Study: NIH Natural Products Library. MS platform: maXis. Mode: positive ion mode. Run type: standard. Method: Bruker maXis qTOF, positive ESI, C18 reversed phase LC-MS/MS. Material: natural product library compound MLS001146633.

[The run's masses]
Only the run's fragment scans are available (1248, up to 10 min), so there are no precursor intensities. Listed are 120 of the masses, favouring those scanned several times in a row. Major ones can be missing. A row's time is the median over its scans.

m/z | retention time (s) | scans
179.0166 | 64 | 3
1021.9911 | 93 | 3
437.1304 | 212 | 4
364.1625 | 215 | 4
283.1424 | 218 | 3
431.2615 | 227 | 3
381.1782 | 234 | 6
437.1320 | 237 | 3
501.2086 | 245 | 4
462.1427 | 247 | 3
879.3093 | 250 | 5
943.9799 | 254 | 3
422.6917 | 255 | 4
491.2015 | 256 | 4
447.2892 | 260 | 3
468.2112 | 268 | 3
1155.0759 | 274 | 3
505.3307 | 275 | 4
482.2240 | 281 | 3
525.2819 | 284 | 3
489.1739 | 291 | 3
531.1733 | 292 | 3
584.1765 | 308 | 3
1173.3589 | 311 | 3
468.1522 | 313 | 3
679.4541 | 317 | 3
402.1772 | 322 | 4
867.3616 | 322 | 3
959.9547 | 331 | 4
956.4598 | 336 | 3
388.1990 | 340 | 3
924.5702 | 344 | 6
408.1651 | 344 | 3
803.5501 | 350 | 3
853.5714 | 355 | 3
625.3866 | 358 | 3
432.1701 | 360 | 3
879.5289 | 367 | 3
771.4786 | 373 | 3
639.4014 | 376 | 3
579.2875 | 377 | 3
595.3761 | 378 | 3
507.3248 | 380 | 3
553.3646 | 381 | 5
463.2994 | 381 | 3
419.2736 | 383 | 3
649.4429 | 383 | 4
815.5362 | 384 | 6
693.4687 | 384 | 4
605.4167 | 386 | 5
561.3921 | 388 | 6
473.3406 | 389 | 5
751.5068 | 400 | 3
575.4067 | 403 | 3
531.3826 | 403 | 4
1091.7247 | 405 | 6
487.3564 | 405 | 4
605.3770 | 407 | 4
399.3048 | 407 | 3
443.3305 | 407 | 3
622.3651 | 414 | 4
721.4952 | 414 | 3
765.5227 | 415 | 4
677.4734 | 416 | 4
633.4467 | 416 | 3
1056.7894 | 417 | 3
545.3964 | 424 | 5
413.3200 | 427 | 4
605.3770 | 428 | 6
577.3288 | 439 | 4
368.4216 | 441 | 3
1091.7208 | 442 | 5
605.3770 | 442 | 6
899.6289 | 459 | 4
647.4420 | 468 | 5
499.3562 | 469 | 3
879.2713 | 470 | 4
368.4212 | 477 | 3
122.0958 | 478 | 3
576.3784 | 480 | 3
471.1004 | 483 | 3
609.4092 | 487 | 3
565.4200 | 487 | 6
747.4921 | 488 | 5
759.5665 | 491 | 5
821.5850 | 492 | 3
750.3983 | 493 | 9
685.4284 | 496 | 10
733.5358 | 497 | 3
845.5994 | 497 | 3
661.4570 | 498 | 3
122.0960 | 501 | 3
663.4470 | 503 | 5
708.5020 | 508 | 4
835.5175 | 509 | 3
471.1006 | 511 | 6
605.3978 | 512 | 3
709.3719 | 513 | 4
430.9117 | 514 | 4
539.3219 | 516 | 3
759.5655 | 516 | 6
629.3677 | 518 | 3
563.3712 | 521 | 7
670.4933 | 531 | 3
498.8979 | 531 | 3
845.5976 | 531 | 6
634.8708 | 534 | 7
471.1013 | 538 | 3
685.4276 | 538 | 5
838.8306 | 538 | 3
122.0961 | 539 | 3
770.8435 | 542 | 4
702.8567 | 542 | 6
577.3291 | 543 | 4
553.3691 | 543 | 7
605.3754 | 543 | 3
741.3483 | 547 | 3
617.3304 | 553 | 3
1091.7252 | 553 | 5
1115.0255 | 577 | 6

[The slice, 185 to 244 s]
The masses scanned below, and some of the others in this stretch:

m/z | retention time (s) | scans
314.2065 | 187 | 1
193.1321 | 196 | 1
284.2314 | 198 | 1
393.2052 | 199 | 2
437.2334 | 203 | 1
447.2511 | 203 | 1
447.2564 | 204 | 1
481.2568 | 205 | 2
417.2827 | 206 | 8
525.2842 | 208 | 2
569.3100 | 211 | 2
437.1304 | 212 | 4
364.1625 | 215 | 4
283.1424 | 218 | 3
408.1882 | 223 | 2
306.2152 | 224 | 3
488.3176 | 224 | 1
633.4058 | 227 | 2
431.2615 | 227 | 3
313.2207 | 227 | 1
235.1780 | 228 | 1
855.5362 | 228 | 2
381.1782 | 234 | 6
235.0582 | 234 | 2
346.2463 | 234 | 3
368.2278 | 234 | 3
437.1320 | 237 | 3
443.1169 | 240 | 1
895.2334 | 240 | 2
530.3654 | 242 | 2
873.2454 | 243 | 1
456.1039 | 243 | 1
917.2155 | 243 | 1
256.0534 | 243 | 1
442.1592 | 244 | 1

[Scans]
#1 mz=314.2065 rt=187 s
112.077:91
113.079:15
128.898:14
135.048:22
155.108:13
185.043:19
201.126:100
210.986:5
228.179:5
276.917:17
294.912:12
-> Likely CC(C)CC(N)C(=O)N1CCC(C(=O)NC(C)C(=O)O)CC1 or a close isomer (C15H27N3O4, [M+H]+).
Peak assignments: 112.077 C6H10NO+; 155.108 C9H15O2+ loss of C6H13N3O2

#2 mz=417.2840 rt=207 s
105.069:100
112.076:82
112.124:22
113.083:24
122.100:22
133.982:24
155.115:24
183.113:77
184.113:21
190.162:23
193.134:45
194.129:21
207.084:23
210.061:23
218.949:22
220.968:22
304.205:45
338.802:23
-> [M+H]+ of C23H36N4O3; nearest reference Cc1ccc(CNC(=O)C(C)NC(=O)C2CCN(C(=O)C(N)CC(C)C)CC2)cc1, or a close isomer.
Peak assignments: 105.069 C8H9+; 112.076 C6H10NO+; 113.083 C4H9N4+; 183.113 C9H15N2O2+; 184.113 C13H14N+; 193.134 C11H17N2O+

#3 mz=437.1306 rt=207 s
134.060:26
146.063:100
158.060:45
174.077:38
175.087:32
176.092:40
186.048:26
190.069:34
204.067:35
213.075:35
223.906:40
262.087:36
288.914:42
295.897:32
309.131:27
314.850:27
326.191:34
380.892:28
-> Ion formula probably C23H21N2O7+. A better scan would help confirm this. Much of the strong signal is not assigned to this ion.

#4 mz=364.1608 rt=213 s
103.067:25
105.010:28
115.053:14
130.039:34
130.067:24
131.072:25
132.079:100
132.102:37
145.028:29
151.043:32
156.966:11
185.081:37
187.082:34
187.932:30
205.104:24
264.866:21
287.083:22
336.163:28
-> Ion formula probably C21H22N3O3+. A better scan would help confirm this.
Peak assignments: 115.053 C9H7+; 130.039 C7H4N3+; 130.067 C9H8N+; 131.072 C6H11O3+; 132.102 C6H14NO2+; 145.028 C9H5O2+; 205.104 C16H13+ loss of C5H9N3O3; 287.083 C18H11N2O2+
Structure candidates for C21H21N3O3 [M+H]+, most likely first: O=C(O)C(Cc1c[nH]c2ccccc12)NC(=O)C1Cc2ccccc2CN1, p=30%; O=C(O)C(Cc1cc2ccccc2[nH]1)NC(=O)C1Cc2ccccc2CN1, p=5%; none of these, p=65%

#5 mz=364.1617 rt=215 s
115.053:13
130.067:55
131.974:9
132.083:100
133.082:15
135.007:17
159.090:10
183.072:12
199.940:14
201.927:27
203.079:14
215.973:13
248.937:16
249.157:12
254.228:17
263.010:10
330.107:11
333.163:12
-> Tentatively O=C(O)C(Cc1c[nH]c2ccccc12)NC(=O)C1Cc2ccccc2CN1 or a related isomer (C21H21N3O3, [M+H]+).
Peak assignments: 115.053 C9H7+; 130.067 C9H8N+; 132.083 C9H10N+

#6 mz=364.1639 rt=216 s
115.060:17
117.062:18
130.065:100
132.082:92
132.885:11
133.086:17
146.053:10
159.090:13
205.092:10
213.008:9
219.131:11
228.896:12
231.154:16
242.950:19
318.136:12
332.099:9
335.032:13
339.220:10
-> Tentatively O=C(O)C(Cc1c[nH]c2ccccc12)NC(=O)C1Cc2ccccc2CN1 or a related isomer (C21H21N3O3, [M+H]+).
Peak assignments: 130.065 C9H8N+; 132.082 C9H10N+

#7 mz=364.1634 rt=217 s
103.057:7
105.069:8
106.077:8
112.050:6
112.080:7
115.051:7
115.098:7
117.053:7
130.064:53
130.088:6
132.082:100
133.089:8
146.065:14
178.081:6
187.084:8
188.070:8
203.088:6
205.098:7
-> Ion C21H22N3O3+, likely [M+H]+ of C21H21N3O3; structure open. Class: Carboxylic acids and derivatives.
Peak assignments: 105.069 C8H9+; 112.050 C4H6N3O+; 115.051 C4H7N2O2+; 130.064 C9H8N+; 130.088 C6H12NO2+; 132.082 C9H10N+; 188.070 C11H10NO2+ loss of C10H12N2O; 203.088 C16H11+ loss of C5H11N3O3; 205.098 C11H13N2O2+ loss of C10H9NO
Structure candidates for C21H21N3O3 [M+H]+, most likely first: O=C(O)C(Cc1c[nH]c2ccccc12)NC(=O)C1Cc2ccccc2CN1, p=48%; O=C(O)C(Cc1cc2ccccc2[nH]1)NC(=O)C1Cc2ccccc2CN1, p=8%; none of these, p=44%

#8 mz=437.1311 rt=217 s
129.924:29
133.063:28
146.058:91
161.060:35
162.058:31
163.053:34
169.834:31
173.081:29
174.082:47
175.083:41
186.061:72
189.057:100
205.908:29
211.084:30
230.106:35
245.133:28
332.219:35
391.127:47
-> Likely CC(Oc1ccc2ccc(=O)oc2c1)C(=O)NC(Cc1c[nH]c2ccc(O)cc12)C(=O)O or a close isomer (C23H20N2O7, [M+H]+).
Peak assignments: 133.063 C9H9O+; 161.060 C10H9O2+; 163.053 C13H7+; 173.081 C8H13O4+; 245.133 C19H17+ loss of C4H4N2O7; 391.127 C22H19N2O5+ loss of CH2O2
Structure candidates for C23H20N2O7 [M+H]+, most likely first: CC(Oc1ccc2ccc(=O)oc2c1)C(=O)NC(Cc1c[nH]c2ccc(O)cc12)C(=O)O, p=42%; Cc1cc(=O)oc2cc(OCC(=O)NC(Cc3c[nH]c4ccc(O)cc34)C(=O)O)ccc12, p=27%; none of these, p=31%

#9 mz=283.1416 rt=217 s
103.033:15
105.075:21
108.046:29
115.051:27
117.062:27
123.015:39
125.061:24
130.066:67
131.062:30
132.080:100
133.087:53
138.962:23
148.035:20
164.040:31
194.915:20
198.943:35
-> Ion formula probably C17H19N2O2+. A better scan would help confirm this. Much of the strong signal is not assigned to this ion.

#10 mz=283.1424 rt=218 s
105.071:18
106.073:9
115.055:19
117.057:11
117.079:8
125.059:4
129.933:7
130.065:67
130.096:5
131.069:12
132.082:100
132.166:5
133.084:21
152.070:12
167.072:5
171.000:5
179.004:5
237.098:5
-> Ion C17H19N2O2+, likely [M+H]+ of C17H18N2O2; structure open.
Peak assignments: 105.071 C8H9+ loss of C9H10N2O2; 115.055 C9H7+ loss of C8H12N2O2; 125.059 C7H9O2+ loss of C10H10N2; 130.065 C9H8N+ loss of C8H11NO2; 132.082 C9H10N+ loss of C8H9NO2; 152.070 C8H10NO2+ loss of C9H9N

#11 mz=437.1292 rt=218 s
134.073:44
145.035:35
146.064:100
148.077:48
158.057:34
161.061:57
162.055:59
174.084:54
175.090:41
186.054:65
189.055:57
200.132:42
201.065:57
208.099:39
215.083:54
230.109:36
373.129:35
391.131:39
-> Ion formula probably C23H21N2O7+.
Peak assignments: 148.077 C9H10NO+; 161.061 C10H9O2+; 162.055 C9H8NO2+; 186.054 C11H8NO2+; 189.055 C11H9O3+; 201.065 C11H9N2O2+; 208.099 C11H14NO3+; 215.083 C12H11N2O2+; 391.131 C22H19N2O5+ loss of CH2O2

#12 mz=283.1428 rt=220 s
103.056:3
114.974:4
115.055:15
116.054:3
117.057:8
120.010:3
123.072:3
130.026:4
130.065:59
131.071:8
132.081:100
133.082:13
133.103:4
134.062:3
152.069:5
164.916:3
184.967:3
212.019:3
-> Ion C17H19N2O2+, likely [M+H]+ of C17H18N2O2; structure open. Class: Carboxylic acids and derivatives.
Peak assignments: 115.055 C9H7+ loss of C8H12N2O2; 130.065 C9H8N+ loss of C8H11NO2; 132.081 C9H10N+ loss of C8H9NO2

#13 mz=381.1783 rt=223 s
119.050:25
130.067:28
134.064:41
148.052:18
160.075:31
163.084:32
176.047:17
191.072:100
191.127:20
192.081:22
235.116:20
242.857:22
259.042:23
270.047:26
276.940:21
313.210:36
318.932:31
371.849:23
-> Ion formula probably C22H25N2O4+. A better scan would help confirm this.
Peak assignments: 119.050 C8H7O+; 130.067 C9H8N+; 160.075 C10H10NO+; 191.072 C11H11O3+ loss of C11H14N2O; 192.081 C14H10N+ loss of C8H15NO4

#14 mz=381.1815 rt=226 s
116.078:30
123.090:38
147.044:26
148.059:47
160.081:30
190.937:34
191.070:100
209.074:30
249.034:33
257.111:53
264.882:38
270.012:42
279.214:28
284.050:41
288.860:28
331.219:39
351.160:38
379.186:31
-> Ion formula probably C22H25N2O4+. A better scan would help confirm this. Much of the strong signal is not assigned to this ion.

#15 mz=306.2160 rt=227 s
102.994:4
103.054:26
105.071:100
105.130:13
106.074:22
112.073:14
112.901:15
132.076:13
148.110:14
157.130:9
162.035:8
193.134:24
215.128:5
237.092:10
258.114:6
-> Candidate ion formulas, none certain: C17H28N3O2+ 0.55. Top candidate: [M+H]+ of C17H27N3O2. Assuming C17H28N3O2+: fragment formulas: 193.134 C11H17N2O+, 148.110 C5H14N3O2+, 132.076 C4H10N3O2+, 105.071 C8H9+, 103.054 C8H7+.

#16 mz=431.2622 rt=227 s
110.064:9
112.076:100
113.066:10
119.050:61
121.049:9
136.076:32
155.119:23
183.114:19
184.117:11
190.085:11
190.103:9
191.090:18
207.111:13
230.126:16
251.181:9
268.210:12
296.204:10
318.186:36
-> Ion C23H35N4O4+; neutral C23H34N4O4, RDBE 9; structure open.
Peak assignments: 112.076 C6H10NO+; 119.050 C8H7O+; 136.076 C8H10NO+; 155.119 C8H15N2O+; 183.114 C9H15N2O2+; 207.111 C6H15N4O4+; 251.181 C19H23+ loss of C4H12N4O4; 268.210 C19H26N+ loss of C4H9N3O4; 296.204 C20H26NO+ loss of C3H9N3O3; 318.186 C22H24NO+

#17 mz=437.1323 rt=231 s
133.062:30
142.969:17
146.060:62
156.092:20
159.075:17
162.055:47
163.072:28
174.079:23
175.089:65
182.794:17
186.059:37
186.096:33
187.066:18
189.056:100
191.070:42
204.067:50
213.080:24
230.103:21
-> Likely CC(Oc1ccc2ccc(=O)oc2c1)C(=O)NC(Cc1c[nH]c2ccc(O)cc12)C(=O)O or a close isomer (C23H20N2O7, [M+H]+). Class: Carboxylic acids and derivatives.
Peak assignments: 133.062 C4H9N2O3+; 146.060 C9H8NO+; 162.055 C9H8NO2+; 163.072 C5H11N2O4+; 189.056 C11H9O3+; 191.070 C11H11O3+; 204.067 C11H10NO3+
Structure candidates for C23H20N2O7 [M+H]+, most likely first: CC(Oc1ccc2ccc(=O)oc2c1)C(=O)NC(Cc1c[nH]c2ccc(O)cc12)C(=O)O, p=43%; Cc1cc(=O)oc2cc(OCC(=O)NC(Cc3c[nH]c4ccc(O)cc34)C(=O)O)ccc12, p=30%; none of these, p=27%

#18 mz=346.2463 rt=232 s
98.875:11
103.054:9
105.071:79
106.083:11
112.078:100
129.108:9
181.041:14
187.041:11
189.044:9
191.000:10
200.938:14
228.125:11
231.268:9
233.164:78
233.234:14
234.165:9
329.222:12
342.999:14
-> Ion C20H32N3O2+, likely [M+H]+ of C20H31N3O2; structure open.
Peak assignments: 103.054 C8H7+; 105.071 C8H9+; 112.078 C6H10NO+; 233.164 C14H21N2O+ loss of C6H11NO; 329.222 C20H29N2O2+ loss of NH3
Structure candidates for C20H31N3O2 [M+H]+, most likely first: Cc1ccc(CNC(=O)C2CCN(C(=O)C(N)CC(C)C)CC2)cc1, p=31%; none of these, p=69%

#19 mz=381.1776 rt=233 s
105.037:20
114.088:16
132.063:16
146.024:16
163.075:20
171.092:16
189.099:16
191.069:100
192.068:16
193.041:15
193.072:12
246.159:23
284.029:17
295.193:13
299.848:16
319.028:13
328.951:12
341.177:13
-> Ion C22H25N2O4+, likely [M+H]+ of C22H24N2O4; structure open.
Peak assignments: 163.075 C10H11O2+; 171.092 C11H11N2+; 191.069 C11H11O3+ loss of C11H14N2O; 341.177 C21H25O4+ loss of CN2

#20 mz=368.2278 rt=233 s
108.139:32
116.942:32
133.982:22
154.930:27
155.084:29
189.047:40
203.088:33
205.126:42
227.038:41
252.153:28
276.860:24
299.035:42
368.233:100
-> Elutes with scan 18, and the two masses fit one molecule, C20H31N3O2, as [M+H]+ there and [M+Na]+ here. That would make the ion C20H31N3NaO2+.

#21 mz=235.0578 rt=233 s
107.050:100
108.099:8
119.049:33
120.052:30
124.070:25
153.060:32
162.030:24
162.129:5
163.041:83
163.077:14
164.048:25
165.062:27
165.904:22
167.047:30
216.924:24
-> Candidate ion formulas, none certain: C12H11O5+ 0.30.

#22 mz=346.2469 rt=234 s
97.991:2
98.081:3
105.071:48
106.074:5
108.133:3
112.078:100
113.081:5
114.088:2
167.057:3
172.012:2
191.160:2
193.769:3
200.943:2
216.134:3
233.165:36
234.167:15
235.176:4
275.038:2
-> Ion C20H32N3O2+, likely [M+H]+ of C20H31N3O2; structure open. Class: Carboxylic acids and derivatives.
Peak assignments: 105.071 C8H9+; 112.078 C6H10NO+; 233.165 C14H21N2O+ loss of C6H11NO
Structure candidates for C20H31N3O2 [M+H]+, most likely first: Cc1ccc(CNC(=O)C2CCN(C(=O)C(N)CC(C)C)CC2)cc1, p=31%; none of these, p=69%

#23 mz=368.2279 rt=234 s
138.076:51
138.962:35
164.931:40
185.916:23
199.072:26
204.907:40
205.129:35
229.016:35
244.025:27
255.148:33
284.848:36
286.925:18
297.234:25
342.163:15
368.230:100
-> Appears at about the same time as scan 18, and together they fit one molecule, C20H31N3O2, as [M+H]+ there and [M+Na]+ here. That would make the ion C20H31N3NaO2+.

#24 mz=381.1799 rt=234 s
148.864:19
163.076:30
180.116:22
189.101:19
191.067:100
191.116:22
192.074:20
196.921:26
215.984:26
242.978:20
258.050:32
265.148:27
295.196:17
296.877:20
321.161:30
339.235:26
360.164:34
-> The ion is C22H25N2O4+. A better scan would help confirm this. Much of the strong signal is not assigned to this ion.

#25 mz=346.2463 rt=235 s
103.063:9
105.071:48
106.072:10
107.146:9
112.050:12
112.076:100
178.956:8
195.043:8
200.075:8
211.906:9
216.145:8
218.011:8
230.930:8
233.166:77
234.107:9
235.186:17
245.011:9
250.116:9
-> Ion formula probably C20H32N3O2+. Class: Carboxylic acids and derivatives.
Peak assignments: 105.071 C8H9+; 112.050 C4H6N3O+; 112.076 C6H10NO+; 233.166 C14H21N2O+ loss of C6H11NO
Structure candidates for C20H31N3O2 [M+H]+, most likely first: Cc1ccc(CNC(=O)C2CCN(C(=O)C(N)CC(C)C)CC2)cc1, p=21%; none of these, p=79%

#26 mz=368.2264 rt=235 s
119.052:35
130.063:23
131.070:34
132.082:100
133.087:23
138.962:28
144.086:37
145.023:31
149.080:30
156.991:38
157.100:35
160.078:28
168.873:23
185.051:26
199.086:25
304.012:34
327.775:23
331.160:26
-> Elutes with scan 18, and together they fit one molecule, C20H31N3O2, as [M+H]+ there and [M+Na]+ here. The ion is then C20H31N3NaO2+.
Peak assignments: 130.063 C7H9NNa+; 132.082 C9H10N+; 160.078 C10H10NO+

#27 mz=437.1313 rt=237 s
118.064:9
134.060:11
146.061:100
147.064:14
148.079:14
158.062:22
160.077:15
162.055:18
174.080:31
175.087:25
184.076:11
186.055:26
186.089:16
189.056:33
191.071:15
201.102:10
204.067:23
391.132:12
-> Level 3: C23H20N2O7 | [M+H]+ | C(C)(Oc1ccc2ccc(=O)oc2c1)C(=O)NC(Cc1c[nH]c2ccc(O)cc12)C(=O)O or isomer.
Peak assignments: 134.060 C8H8NO+; 146.061 C9H8NO+; 158.062 C10H8NO+; 160.077 C10H10NO+; 162.055 C9H8NO2+; 175.087 C10H11N2O+; 184.076 C12H10NO+; 186.055 C11H8NO2+; 189.056 C11H9O3+; 191.071 C11H11O3+; 201.102 C12H13N2O+; 204.067 C11H10NO3+; 391.132 C22H19N2O5+ loss of CH2O2

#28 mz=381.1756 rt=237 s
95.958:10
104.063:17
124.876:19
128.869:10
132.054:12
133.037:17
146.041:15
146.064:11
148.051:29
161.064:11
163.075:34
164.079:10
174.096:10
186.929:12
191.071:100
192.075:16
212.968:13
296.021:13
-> Ion C22H25N2O4+, likely [M+H]+ of C22H24N2O4; structure open. A better scan would help confirm this.
Peak assignments: 163.075 C10H11O2+; 191.071 C11H11O3+ loss of C11H14N2O

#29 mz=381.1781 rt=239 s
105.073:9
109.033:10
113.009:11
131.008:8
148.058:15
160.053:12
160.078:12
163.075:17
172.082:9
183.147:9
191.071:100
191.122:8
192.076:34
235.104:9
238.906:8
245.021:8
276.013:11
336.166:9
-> Ion C22H25N2O4+, likely [M+H]+ of C22H24N2O4; structure open.
Peak assignments: 131.008 C3H3N2O4+; 160.078 C10H10NO+; 163.075 C10H11O2+; 191.071 C11H11O3+ loss of C11H14N2O

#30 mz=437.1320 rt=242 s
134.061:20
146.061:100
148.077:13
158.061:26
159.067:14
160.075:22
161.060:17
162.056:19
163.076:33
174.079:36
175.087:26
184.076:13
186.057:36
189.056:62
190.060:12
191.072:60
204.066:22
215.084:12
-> Level 2: C23H20N2O7 | [M+H]+ | CC(Oc1ccc2ccc(=O)oc2c1)C(=O)NC(Cc1c[nH]c2ccc(O)cc12)C(=O)O.
Peak assignments: 134.061 C8H8NO+ (*c1c[nH]c2ccc(O)cc12); 146.061 C9H8NO+ (*Cc1c[nH]c2ccc(O)cc12); 148.077 C9H10NO+ (*Cc1c[nH]c2ccc(O)cc12); 158.061 C10H8NO+; 159.067 C7H11O4+; 160.075 C10H10NO+; 161.060 C10H9O2+; 162.056 C9H8NO2+; 163.076 C10H11O2+; 175.087 C10H11N2O+; 184.076 C12H10NO+; 186.057 C11H8NO2+; 189.056 C11H9O3+ (*C(C)Oc1ccc2ccc(=O)oc2c1); 191.072 C11H11O3+ (*C(C)Oc1ccc2ccc(=O)oc2c1); 204.066 C11H10NO3+ (*C(Cc1c[nH]c2ccc(O)cc12)C(=O)O)

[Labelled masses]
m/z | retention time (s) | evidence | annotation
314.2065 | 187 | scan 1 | likely CC(C)CC(N)C(=O)N1CCC(C(=O)NC(C)C(=O)O)CC1 or an isomer, C15H27N3O4 [M+H]+
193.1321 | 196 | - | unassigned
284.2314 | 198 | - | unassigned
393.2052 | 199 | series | likely an ethoxylated polymer, one of a series 44.026 Da apart in neutral mass
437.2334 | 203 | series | likely an ethoxylated polymer, one of a series 44.026 Da apart in neutral mass
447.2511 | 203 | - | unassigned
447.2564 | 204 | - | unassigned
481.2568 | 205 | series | likely an ethoxylated polymer, one of a series 44.026 Da apart in neutral mass
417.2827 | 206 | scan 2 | tentatively Cc1ccc(CNC(=O)C(C)NC(=O)C2CCN(C(=O)C(N)CC(C)C)CC2)cc1 or an isomer, C23H36N4O3 [M+H]+
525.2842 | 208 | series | likely an ethoxylated polymer, one of a series 44.026 Da apart in neutral mass
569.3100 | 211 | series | likely an ethoxylated polymer, one of a series 44.026 Da apart in neutral mass
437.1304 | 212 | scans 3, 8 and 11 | likely CC(Oc1ccc2ccc(=O)oc2c1)C(=O)NC(Cc1c[nH]c2ccc(O)cc12)C(=O)O or an isomer, C23H20N2O7 [M+H]+
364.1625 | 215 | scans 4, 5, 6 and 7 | tentatively O=C(O)C(Cc1c[nH]c2ccccc12)NC(=O)C1Cc2ccccc2CN1 or an isomer, C21H21N3O3 [M+H]+
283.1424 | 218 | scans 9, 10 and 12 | probably C17H18N2O2 [M+H]+
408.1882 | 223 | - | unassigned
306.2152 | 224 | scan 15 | unassigned
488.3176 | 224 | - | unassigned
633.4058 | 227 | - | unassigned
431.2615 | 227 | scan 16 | C23H35N4O4+
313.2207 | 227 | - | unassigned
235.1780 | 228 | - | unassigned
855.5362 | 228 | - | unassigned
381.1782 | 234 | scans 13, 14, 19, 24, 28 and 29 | probably C22H24N2O4 [M+H]+
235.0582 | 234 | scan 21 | unassigned
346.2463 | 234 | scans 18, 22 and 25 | probably C20H31N3O2 [M+H]+
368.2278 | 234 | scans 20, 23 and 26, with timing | probably [M+Na]+ of the molecule that gives 346.2463 (C20H31N3O2)
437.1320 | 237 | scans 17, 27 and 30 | likely CC(Oc1ccc2ccc(=O)oc2c1)C(=O)NC(Cc1c[nH]c2ccc(O)cc12)C(=O)O or an isomer, C23H20N2O7 [M+H]+
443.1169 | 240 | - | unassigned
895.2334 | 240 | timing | probably [2M+Na]+ of the molecule that gives 437.1320 (C23H20N2O7)
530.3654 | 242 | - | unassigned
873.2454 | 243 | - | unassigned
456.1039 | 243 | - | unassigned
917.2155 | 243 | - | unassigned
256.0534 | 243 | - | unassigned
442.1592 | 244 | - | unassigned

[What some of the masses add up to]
- At 234 s, 2 masses probably come from one molecule, C20H31N3O2: 346.2463 [M+H]+ and 368.2278 [M+Na]+.
- At 237 s, 2 masses probably come from one molecule, likely CC(Oc1ccc2ccc(=O)oc2c1)C(=O)NC(Cc1c[nH]c2ccc(O)cc12)C(=O)O or an isomer (C23H20N2O7): 437.1320 [M+H]+ and 895.2334 [2M+Na]+.